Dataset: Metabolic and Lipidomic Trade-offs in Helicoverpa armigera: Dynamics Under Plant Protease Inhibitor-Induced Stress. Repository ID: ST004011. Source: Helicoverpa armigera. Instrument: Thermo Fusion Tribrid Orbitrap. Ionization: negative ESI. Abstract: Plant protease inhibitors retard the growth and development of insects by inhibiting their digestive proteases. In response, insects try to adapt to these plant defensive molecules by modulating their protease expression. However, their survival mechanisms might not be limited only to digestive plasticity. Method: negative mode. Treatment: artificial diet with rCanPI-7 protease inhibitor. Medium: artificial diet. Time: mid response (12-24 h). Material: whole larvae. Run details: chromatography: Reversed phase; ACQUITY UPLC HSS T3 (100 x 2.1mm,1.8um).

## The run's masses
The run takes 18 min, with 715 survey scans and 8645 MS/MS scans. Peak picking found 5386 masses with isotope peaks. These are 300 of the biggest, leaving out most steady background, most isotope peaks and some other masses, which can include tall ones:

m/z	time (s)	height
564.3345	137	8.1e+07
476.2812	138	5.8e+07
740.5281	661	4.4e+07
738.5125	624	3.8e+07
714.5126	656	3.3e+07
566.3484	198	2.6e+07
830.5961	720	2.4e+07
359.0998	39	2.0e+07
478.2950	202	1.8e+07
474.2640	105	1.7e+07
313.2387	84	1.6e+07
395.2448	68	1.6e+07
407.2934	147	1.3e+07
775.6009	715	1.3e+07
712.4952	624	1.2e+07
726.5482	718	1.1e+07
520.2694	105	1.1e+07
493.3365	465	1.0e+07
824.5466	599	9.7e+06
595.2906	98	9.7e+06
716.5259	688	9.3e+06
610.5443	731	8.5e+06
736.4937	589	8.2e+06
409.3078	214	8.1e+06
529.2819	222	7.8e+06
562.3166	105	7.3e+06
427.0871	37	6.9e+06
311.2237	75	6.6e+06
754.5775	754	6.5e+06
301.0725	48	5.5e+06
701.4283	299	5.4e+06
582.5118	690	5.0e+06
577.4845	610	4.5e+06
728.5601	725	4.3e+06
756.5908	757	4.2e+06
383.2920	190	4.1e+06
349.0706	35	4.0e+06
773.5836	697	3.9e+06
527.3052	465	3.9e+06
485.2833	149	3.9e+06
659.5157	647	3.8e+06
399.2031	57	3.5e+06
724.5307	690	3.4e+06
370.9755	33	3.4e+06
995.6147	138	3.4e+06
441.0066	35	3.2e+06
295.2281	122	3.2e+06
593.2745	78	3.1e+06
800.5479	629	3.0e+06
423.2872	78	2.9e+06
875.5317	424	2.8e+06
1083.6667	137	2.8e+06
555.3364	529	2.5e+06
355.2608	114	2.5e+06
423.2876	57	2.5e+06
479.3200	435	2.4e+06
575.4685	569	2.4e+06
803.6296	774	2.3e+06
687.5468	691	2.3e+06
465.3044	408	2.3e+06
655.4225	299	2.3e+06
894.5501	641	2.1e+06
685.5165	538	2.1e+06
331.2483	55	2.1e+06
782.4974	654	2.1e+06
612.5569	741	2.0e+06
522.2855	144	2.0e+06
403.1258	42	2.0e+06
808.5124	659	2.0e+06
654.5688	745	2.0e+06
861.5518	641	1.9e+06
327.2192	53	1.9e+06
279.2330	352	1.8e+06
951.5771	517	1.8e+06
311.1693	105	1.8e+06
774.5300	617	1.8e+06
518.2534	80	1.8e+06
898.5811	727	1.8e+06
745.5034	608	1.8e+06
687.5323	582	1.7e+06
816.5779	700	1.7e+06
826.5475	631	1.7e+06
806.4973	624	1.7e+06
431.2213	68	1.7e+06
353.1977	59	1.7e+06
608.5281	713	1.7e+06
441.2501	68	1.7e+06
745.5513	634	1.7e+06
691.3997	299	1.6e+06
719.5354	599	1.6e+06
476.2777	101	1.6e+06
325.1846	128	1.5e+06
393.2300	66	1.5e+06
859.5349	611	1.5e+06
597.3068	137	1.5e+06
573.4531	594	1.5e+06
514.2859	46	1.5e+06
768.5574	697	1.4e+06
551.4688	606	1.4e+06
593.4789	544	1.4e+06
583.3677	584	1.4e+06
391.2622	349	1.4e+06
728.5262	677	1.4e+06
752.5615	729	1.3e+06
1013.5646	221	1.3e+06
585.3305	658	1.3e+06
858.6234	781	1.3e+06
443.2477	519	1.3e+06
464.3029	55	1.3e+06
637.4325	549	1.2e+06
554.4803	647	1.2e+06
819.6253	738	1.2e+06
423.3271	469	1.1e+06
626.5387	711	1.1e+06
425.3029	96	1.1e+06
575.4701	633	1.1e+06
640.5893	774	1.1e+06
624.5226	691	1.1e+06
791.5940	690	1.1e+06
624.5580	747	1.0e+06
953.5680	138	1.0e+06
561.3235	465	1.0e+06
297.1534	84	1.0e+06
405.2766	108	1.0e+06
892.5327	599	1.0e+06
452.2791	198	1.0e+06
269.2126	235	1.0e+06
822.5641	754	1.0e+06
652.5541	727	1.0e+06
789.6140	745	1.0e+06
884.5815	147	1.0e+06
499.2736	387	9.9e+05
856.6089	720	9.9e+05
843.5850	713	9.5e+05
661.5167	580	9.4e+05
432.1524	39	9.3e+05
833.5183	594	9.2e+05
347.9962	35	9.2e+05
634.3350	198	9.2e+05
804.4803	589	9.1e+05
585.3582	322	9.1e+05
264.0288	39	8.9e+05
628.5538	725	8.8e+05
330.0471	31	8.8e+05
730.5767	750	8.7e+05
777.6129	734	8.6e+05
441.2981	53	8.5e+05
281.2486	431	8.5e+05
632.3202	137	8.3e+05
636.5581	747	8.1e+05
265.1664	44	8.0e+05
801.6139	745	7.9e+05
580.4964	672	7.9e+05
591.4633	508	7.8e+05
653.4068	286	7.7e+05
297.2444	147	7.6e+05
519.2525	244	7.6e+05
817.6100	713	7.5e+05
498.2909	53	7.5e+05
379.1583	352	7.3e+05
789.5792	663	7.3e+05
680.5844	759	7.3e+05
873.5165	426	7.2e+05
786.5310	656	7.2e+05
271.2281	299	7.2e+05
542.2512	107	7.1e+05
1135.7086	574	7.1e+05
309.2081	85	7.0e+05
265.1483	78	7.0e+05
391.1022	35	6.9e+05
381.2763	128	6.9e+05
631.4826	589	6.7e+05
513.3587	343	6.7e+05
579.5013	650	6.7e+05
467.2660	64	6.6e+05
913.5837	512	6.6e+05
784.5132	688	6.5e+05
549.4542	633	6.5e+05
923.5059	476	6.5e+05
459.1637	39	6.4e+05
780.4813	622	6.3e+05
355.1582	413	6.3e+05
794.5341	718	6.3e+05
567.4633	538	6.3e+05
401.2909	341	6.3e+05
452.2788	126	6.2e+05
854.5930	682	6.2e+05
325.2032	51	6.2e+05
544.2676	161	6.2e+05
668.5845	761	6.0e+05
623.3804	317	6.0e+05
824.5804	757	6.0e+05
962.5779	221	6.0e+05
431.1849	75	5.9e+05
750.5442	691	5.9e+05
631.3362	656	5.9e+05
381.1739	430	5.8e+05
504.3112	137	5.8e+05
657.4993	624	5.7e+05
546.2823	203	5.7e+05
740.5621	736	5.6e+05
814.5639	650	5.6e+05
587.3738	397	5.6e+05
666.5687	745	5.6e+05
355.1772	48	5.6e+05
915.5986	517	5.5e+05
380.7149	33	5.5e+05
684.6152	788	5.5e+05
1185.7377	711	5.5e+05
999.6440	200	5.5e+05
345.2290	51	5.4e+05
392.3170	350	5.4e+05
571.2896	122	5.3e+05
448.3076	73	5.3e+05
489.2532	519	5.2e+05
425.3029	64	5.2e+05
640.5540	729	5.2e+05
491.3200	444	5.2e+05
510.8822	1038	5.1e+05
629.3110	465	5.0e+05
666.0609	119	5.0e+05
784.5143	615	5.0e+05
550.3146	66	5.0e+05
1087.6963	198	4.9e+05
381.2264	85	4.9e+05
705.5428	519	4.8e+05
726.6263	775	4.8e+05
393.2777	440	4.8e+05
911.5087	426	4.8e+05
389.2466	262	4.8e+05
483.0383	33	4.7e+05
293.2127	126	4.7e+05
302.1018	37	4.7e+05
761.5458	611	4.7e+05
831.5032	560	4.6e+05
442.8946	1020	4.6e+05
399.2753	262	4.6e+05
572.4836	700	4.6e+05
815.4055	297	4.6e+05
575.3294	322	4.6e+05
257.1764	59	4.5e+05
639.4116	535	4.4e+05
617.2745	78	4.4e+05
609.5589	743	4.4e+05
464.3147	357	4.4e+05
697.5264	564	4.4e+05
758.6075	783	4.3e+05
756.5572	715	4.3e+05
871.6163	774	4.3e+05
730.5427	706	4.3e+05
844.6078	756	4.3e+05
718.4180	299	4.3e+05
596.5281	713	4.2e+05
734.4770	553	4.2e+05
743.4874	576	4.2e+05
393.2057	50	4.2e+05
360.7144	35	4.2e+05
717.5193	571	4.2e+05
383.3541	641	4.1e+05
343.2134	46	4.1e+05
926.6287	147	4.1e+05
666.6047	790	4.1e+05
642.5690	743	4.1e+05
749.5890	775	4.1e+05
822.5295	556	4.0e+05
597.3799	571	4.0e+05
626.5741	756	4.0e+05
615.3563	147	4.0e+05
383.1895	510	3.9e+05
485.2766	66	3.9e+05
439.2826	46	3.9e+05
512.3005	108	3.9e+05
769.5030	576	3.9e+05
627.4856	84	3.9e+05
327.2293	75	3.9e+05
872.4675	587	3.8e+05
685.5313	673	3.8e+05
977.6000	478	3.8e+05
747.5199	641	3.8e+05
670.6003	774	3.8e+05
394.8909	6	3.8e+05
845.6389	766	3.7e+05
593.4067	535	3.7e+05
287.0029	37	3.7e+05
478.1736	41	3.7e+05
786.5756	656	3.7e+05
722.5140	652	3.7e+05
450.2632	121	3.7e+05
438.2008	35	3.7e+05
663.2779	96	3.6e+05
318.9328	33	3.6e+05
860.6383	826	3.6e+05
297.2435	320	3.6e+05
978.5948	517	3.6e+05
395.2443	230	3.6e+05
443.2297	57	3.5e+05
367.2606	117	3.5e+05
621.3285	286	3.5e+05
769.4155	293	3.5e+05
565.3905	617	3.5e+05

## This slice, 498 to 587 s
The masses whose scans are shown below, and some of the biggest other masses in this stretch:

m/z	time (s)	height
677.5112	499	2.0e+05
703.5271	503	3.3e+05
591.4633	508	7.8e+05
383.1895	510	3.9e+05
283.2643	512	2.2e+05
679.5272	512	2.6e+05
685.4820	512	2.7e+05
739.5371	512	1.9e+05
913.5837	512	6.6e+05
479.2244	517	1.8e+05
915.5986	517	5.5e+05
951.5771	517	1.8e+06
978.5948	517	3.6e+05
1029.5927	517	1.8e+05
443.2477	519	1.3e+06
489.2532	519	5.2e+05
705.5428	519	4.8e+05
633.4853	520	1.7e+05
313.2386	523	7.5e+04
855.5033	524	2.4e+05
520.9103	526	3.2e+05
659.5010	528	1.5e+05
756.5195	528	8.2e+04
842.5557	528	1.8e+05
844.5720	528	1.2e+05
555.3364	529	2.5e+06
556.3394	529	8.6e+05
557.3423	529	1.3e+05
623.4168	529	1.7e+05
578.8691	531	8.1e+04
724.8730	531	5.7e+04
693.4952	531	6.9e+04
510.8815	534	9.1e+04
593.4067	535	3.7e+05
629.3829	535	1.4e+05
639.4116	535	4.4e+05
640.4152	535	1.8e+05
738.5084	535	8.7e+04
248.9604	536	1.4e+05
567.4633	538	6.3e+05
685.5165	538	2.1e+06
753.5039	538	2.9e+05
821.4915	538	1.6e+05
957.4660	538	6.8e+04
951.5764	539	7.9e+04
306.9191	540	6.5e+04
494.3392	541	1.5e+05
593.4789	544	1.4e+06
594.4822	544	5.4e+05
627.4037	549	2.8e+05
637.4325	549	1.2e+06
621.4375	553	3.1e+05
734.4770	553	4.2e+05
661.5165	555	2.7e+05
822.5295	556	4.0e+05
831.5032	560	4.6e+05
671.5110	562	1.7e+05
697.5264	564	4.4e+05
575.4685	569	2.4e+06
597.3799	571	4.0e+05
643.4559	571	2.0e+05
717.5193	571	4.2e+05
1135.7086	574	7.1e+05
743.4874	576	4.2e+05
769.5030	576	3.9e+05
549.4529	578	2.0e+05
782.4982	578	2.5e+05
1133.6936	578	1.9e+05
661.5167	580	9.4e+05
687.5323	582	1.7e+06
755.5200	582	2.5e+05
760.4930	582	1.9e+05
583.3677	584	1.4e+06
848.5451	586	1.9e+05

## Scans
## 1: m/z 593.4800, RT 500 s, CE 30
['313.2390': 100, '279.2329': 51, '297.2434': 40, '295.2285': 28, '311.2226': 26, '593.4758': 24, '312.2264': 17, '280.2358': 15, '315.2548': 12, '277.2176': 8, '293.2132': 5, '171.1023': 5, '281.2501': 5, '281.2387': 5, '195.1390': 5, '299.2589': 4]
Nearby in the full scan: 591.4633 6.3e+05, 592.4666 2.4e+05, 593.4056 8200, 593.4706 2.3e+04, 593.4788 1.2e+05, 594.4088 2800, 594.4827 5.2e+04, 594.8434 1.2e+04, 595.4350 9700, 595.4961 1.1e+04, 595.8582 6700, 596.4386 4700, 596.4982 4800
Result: The ion is C36H65O6-. (p = 1.00). Likely class: Fatty Acyls.
Peak assignments:
- 171.1023 C9H15O3-
- 195.1390 C12H19O2-
- 277.2176 C18H29O2-
- 279.2329 C18H31O2-
- 281.2501 C18H33O2-
- 293.2132 C18H29O3-
- 295.2285 C18H31O3-
- 297.2434 C18H33O3-
- 299.2589 C18H35O3-
- 311.2226 C18H31O4-
- 313.2390 C18H33O4-
- 315.2548 C18H35O4-
- 593.4758 precursor

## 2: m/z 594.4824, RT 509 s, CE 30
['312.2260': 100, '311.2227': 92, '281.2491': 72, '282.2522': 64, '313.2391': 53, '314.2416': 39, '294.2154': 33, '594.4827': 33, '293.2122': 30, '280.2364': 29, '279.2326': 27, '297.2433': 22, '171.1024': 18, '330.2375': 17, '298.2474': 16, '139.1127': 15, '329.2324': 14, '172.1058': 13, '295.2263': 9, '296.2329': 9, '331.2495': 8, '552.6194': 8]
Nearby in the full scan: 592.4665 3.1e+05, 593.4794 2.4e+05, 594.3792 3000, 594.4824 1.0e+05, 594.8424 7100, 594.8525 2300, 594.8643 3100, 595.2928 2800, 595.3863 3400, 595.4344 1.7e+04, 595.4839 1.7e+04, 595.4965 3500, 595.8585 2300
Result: Ion C36H65O6-, likely [M-H]- of C36H66O6; structure open. What was isolated is the M+1 isotope of that ion. (p = 0.91)

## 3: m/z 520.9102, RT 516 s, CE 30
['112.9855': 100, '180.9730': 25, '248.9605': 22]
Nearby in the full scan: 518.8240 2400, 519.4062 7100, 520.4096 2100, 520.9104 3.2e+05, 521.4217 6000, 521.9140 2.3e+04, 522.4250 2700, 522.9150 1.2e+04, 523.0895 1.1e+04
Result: Reads as inorganic or metal-containing ion. (p = 0.80)

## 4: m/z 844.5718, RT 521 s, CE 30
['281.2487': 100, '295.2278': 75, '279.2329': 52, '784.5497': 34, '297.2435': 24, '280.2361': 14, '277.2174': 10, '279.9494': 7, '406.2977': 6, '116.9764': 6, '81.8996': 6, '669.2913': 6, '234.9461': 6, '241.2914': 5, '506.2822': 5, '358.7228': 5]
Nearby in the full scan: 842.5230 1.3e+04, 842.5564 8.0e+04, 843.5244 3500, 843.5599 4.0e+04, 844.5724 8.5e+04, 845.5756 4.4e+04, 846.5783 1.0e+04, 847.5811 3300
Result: Likely the lipid PC 36:3;O (C44H82NO9P, [M+HCOO]-). (p = 0.85).
Peak assignments:
- 241.2914 C17H37-
- 277.2174 C18H29O2-
- 279.2329 C18H31O2-
- 281.2487 C18H33O2-
- 295.2278 C18H31O3-
- 297.2435 C18H33O3-
- 406.2977 C24H40NO4-
- 784.5497 C43H79NO9P- (C2H4O2 lost)

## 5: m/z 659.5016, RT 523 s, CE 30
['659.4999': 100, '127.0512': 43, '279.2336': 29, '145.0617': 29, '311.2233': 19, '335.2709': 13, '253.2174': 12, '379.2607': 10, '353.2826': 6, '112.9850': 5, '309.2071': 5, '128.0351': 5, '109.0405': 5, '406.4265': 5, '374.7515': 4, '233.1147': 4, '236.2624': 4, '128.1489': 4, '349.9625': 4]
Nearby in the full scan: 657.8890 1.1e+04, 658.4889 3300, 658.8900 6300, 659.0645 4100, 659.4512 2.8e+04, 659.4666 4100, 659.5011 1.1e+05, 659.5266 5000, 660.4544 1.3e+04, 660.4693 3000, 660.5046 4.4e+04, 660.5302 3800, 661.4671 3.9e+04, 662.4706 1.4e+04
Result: Tentative composition C39H67N2O6-. (p = 0.89).
Peak assignments:
- 109.0405 C5H5N2O-
- 127.0512 C5H7N2O2-
- 128.0351 C5H6NO3-
- 145.0617 C5H9N2O3-
- 233.1147 C9H17N2O5-
- 253.2174 C16H29O2-
- 279.2336 C18H31O2-
- 309.2071 C18H29O4-
- 311.2233 C18H31O4-
- 335.2709 C20H35N2O2-
- 353.2826 C20H37N2O3-
- 379.2607 C21H35N2O4-
- 659.4999 precursor

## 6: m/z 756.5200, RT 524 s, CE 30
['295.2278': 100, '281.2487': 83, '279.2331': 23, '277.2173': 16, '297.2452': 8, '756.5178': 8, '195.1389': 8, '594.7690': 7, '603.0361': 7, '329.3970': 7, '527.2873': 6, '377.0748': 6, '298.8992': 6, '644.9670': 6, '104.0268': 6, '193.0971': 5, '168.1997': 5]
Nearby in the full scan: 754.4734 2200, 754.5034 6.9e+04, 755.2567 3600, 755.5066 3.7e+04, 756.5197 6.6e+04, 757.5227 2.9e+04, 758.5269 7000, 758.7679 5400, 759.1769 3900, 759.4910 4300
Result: Tentatively the lipid PE 36:3;O (C41H76NO9P, [M-H]-). (p = 0.94).
Peak assignments:
- 195.1389 C12H19O2-
- 277.2173 C18H29O2-
- 279.2331 C18H31O2-
- 281.2487 C18H33O2-
- 295.2278 C18H31O3-
- 297.2452 C18H33O3-
- 756.5178 precursor

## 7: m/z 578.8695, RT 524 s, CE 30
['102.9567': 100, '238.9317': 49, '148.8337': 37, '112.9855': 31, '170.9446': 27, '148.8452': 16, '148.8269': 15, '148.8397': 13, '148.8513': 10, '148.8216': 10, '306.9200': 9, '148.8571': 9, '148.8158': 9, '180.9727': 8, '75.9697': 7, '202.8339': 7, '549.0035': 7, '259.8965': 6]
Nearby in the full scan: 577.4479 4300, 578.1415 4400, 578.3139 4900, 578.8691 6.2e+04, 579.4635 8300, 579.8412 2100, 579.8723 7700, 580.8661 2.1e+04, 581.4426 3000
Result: Reads as inorganic or metal-containing ion. (p = 0.80)

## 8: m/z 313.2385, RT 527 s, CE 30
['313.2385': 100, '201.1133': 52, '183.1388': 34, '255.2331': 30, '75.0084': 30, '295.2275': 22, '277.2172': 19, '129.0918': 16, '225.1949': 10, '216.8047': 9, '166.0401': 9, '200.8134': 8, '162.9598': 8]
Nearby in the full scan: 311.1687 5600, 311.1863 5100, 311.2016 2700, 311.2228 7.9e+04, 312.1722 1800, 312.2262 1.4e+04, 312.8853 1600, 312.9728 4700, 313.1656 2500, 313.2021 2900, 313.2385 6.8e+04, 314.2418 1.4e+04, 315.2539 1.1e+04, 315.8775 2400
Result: Likely the lipid FA 18:1;O2 (C18H34O4, [M-H]-). (p = 0.77).
Peak assignments:
- 75.0084 C2H3O3-
- 129.0918 C7H13O2-
- 183.1388 C11H19O2-
- 201.1133 C10H17O4-
- 255.2331 C16H31O2- (C2H2O2 lost)
- 277.2172 C18H29O2- (2 H2O lost)
- 295.2275 C18H31O3- (H2O lost)
- 313.2385 precursor

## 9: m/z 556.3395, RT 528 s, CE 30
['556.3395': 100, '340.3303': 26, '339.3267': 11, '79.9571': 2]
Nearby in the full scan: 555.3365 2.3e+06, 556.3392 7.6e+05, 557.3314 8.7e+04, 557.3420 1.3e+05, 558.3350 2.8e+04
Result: The ion is C30H51O7S-. What was isolated is the M+1 isotope of that ion.

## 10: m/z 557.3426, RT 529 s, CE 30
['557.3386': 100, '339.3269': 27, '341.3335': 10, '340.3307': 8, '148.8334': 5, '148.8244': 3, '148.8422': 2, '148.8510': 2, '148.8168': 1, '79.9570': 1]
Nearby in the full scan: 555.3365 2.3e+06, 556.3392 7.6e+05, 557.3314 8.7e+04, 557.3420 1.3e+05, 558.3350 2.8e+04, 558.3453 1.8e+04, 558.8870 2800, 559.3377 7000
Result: Ion C30H51O7S-, likely [M-H]- of C30H52O7S; structure open. What was isolated is the M+2 isotope of that ion. (p = 0.74)

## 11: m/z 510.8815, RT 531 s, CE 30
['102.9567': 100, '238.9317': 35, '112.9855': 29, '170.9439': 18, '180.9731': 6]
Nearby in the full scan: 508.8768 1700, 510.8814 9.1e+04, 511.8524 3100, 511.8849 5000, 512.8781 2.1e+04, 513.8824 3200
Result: Reads as inorganic or metal-containing ion. (p = 0.80)

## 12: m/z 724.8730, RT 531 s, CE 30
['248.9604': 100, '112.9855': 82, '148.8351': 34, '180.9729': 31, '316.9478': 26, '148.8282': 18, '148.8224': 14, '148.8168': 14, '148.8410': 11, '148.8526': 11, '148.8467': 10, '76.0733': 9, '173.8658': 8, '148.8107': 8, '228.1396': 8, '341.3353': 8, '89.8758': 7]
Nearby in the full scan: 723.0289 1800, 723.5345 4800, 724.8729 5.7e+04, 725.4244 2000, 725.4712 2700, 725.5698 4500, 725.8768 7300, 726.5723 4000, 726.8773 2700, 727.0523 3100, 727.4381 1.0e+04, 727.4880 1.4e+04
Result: Likely salt cluster ion: C11H7O18F6Na8-. (p = 0.84)

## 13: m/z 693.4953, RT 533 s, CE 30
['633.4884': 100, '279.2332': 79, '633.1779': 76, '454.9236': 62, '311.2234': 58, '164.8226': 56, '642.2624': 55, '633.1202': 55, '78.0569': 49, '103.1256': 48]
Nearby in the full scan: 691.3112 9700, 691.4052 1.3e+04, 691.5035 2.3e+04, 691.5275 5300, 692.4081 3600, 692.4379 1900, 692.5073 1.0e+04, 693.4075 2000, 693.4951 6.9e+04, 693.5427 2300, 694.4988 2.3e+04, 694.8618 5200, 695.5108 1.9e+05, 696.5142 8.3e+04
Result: Tentative composition C40H69O9-. Much of the strong signal is not assigned to this ion.

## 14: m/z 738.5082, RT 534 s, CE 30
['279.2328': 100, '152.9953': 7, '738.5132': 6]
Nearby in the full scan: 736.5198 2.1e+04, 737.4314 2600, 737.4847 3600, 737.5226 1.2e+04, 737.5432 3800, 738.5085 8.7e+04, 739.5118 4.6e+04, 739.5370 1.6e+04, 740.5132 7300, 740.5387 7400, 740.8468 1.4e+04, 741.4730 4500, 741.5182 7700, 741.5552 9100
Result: Tentative composition C41H73NO8P-. (p = 0.84). Likely class: Glycerophospholipids.
Peak assignments:
- 152.9953 C3H6O5P-
- 279.2328 C18H31O2-
- 738.5132 precursor

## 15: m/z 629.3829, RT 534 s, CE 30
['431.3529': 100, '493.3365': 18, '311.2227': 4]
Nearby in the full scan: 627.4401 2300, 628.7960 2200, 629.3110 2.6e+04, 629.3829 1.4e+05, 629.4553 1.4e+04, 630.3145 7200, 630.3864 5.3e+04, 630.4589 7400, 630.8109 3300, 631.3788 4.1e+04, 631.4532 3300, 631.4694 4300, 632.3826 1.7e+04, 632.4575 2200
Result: Tentative composition C34H58ClO8-. (p = 0.70).
Peak assignments:
- 311.2227 C18H31O4-
- 431.3529 C28H47O3-

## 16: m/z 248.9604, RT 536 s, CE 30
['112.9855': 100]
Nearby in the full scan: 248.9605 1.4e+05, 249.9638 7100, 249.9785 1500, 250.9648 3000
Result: Reads as inorganic or metal-containing ion. (p = 0.65)

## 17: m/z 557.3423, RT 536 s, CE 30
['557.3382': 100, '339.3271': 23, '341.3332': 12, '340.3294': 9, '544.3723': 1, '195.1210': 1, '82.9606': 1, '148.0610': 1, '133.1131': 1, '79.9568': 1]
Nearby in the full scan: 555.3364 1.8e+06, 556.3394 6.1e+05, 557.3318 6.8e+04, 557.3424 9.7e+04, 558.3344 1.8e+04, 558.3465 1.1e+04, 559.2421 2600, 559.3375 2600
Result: Tentative composition C30H51O7S-. What was isolated is the M+2 isotope of that ion. (p = 0.67)

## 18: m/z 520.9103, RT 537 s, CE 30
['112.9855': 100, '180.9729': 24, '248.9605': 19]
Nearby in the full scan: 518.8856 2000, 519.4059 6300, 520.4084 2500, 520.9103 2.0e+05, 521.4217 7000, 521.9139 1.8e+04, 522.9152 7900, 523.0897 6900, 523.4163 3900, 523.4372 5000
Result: Reads as inorganic or metal-containing ion. (p = 0.80)

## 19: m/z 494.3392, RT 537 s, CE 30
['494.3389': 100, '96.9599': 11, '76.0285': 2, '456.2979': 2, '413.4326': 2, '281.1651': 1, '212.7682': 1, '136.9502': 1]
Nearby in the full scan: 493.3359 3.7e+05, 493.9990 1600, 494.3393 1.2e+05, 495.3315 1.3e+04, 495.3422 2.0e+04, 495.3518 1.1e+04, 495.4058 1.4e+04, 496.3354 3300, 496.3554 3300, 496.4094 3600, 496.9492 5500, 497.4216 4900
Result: Likely beta-Sitosteryl sulfate, CCC(CCC(C)C1CCC2C3CC=C4CC(OS(=O)(=O)O)CCC4(C)C3CCC12C)C(C)C or a close isomer (C29H50O4S, [M-H]-). What was isolated is the M+1 isotope of that ion. (p = 0.76)

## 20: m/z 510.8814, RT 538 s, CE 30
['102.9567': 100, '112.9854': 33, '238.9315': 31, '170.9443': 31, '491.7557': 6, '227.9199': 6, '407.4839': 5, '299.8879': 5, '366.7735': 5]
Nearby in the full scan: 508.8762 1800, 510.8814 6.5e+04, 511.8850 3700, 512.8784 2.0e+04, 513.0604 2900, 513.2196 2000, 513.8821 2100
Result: Reads as inorganic or metal-containing ion. (p = 0.80)

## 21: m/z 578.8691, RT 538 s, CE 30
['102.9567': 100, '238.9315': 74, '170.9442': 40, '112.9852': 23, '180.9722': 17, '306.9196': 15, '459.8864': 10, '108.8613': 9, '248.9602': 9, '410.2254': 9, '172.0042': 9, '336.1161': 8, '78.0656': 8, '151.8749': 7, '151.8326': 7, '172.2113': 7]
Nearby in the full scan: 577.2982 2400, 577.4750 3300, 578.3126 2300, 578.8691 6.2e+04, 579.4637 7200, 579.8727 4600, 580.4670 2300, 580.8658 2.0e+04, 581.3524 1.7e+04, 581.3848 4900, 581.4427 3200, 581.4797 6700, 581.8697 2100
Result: Reads as inorganic or metal-containing ion. (p = 0.80)

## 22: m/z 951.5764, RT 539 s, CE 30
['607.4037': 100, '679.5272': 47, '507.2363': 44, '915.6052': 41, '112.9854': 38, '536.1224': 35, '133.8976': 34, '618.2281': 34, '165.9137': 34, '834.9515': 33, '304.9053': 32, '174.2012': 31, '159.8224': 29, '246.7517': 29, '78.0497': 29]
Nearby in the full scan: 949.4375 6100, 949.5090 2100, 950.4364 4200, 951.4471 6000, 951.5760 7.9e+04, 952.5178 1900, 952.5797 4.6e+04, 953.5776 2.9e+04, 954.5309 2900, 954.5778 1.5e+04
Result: Tentative composition C56H84ClO10-. This scan alone may not settle the call. Much of the strong signal is not assigned to this ion.

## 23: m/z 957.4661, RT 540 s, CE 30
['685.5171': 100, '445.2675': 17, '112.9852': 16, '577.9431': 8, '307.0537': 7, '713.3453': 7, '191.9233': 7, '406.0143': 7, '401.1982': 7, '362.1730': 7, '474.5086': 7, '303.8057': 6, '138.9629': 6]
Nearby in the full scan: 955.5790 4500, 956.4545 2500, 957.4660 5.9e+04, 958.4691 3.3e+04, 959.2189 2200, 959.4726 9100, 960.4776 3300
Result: [M+Cl]- of C45H80O15P2; a weak lead is CCC=CC=CC=CCCCCCCCCCC(=O)OCC(O)COP(=O)(O)OCC(O)COP(=O)(O)OCC(O)COC(=O)CCCCCCCCC=CC=CCCCCC or something close to it. This ion alone may not settle the call. (p = 0.51).
Peak assignments:
- 401.1982 C23H29O6-

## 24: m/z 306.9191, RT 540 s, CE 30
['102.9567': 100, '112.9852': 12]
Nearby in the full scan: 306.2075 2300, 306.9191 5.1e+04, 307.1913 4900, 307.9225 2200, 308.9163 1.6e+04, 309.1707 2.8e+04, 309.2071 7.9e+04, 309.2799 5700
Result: Reads as inorganic or metal-containing ion. (p = 0.65)

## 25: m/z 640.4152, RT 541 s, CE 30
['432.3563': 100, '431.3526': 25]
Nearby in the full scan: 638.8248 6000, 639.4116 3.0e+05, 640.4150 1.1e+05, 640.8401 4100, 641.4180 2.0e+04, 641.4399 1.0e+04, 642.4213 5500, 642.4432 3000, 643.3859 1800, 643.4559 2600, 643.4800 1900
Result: The ion is C35H59O10-. What was isolated is the M+1 isotope of that ion.

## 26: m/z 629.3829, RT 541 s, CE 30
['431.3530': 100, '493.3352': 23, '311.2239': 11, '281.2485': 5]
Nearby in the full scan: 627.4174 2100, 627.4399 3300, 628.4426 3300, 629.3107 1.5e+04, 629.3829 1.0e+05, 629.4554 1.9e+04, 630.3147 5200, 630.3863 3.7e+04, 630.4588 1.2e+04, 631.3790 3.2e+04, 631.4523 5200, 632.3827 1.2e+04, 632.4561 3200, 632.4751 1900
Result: Tentative composition C34H58ClO8-. (p = 0.70).
Peak assignments:
- 281.2485 C18H33O2-
- 311.2239 C18H31O4-
- 431.3530 C28H47O3-

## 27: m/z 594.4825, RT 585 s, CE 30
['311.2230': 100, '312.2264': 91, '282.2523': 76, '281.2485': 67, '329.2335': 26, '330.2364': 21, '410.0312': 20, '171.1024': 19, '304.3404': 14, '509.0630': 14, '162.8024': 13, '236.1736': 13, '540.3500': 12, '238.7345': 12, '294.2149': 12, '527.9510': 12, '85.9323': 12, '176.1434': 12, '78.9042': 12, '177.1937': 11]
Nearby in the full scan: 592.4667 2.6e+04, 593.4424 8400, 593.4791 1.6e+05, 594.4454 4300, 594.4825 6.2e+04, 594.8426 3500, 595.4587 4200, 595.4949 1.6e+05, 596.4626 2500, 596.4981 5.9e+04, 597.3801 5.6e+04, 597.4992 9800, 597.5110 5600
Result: The ion is C36H65O6-. What was isolated is the M+1 isotope of that ion.

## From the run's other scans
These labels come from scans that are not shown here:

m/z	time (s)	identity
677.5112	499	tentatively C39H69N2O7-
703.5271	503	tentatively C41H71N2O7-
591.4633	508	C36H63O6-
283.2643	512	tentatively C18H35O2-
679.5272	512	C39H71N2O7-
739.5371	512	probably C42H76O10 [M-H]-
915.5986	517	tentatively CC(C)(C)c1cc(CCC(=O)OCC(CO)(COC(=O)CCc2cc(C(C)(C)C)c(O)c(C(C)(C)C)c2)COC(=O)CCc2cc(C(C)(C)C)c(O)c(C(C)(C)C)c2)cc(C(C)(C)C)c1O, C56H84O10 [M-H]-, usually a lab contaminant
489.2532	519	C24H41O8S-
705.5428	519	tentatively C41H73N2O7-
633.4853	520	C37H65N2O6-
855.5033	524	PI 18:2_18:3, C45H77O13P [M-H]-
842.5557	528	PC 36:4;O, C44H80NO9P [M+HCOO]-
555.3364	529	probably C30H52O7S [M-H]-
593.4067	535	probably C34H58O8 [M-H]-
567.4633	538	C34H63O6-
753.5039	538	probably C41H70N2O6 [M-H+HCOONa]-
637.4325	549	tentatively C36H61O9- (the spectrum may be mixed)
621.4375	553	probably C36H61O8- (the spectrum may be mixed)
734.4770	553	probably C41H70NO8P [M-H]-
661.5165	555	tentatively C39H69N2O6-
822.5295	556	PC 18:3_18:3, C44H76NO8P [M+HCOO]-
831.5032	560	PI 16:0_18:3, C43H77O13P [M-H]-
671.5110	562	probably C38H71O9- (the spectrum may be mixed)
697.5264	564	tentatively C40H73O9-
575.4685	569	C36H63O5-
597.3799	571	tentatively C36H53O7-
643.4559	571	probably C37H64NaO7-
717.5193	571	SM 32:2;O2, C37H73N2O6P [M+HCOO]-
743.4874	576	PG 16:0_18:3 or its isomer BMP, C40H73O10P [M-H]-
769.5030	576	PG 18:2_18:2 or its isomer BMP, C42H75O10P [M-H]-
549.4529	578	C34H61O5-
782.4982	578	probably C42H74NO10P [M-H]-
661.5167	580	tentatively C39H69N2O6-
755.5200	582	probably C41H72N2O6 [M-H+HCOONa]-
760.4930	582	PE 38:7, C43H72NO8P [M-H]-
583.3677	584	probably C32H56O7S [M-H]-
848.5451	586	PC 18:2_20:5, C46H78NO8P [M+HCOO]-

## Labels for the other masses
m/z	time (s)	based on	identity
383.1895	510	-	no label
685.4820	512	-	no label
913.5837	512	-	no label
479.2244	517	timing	probably [M+Cl]- of the molecule that gives 489.2532 (C23H40O6S)
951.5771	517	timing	probably [M+Cl]- of the molecule that gives 915.5986 (C56H84O10), usually a lab contaminant
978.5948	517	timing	probably [M+NO3]- of the molecule that gives 915.5986 (C56H84O10), usually a lab contaminant
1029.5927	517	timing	probably [M+CF3COO]- of the molecule that gives 915.5986 (C56H84O10), usually a lab contaminant
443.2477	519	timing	probably [M-H]- of the molecule that gives 489.2532 (C23H40O6S)
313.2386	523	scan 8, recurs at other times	likely FA 18:1;O2, C18H34O4 [M-H]- (perhaps background, or a peak's tail)
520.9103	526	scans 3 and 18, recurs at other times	probably an inorganic or metal-containing ion (perhaps background, or a peak's tail)
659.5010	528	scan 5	tentatively C39H67N2O6-
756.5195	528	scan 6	tentatively PE 36:3;O, C41H76NO9P [M-H]-
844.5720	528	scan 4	likely PC 36:3;O, C44H82NO9P [M+HCOO]-
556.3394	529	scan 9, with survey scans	probably an isotope peak of 555.3364
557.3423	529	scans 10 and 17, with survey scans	probably an isotope peak of 555.3364
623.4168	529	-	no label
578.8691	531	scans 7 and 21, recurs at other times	probably an inorganic or metal-containing ion (perhaps background, or a peak's tail)
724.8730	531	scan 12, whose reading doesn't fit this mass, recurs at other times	no label (perhaps background, or a peak's tail)
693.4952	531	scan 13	tentatively C40H69O9- (the spectrum may be mixed)
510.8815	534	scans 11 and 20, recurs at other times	probably an inorganic or metal-containing ion (perhaps background, or a peak's tail)
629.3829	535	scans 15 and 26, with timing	probably [M+Cl]- of the molecule that gives 593.4067 (C34H58O8)
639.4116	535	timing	probably [M+HCOO]- of the molecule that gives 593.4067 (C34H58O8)
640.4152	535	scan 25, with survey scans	probably an isotope peak of 639.4116
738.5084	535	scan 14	tentatively C41H73NO8P-
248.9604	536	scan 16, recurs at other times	probably an inorganic or metal-containing ion (perhaps background, or a peak's tail)
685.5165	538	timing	probably [M-H]- of the molecule that gives 753.5039 (C41H70N2O6)
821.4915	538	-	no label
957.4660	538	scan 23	tentatively CCC=CC=CC=CCCCCCCCCCC(=O)OCC(O)COP(=O)(O)OCC(O)COP(=O)(O)OCC(O)COC(=O)CCCCCCCCC=CC=CCCCCC or an isomer, C45H80O15P2 [M+Cl]-
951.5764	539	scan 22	tentatively C56H84ClO10- (the spectrum may be mixed)
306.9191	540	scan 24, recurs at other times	probably an inorganic or metal-containing ion (perhaps background, or a peak's tail)
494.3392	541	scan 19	perhaps an isotope peak of C29H49O4S-
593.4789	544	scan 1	C36H65O6-
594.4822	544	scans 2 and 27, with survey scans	probably an isotope peak of 593.4789
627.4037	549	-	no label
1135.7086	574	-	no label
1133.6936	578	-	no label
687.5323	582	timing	probably [M-H]- of the molecule that gives 755.5200 (C41H72N2O6)

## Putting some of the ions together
- At 517 s, 4 masses probably come from one molecule, tentatively CC(C)(C)c1cc(CCC(=O)OCC(CO)(COC(=O)CCc2cc(C(C)(C)C)c(O)c(C(C)(C)C)c2)COC(=O)CCc2cc(C(C)(C)C)c(O)c(C(C)(C)C)c2)cc(C(C)(C)C)c1O (C56H84O10), usually a lab contaminant: 915.5986 [M-H]-, 951.5771 [M+Cl]-, 978.5948 [M+NO3]- and 1029.5927 [M+CF3COO]-.
- At 519 s, 3 masses probably come from one molecule, C23H40O6S: 489.2532 [M+HCOO]-, 443.2477 [M-H]- and 479.2244 [M+Cl]-.
- At 535 s, 3 masses probably come from one molecule, C34H58O8: 593.4067 [M-H]-, 639.4116 [M+HCOO]- and 629.3829 [M+Cl]-.
- At 538 s, 2 masses probably come from one molecule, C41H70N2O6: 753.5039 [M-H+HCOONa]- and 685.5165 [M-H]-.
- At 582 s, 2 masses probably come from one molecule, C41H72N2O6: 755.5200 [M-H+HCOONa]- and 687.5323 [M-H]-.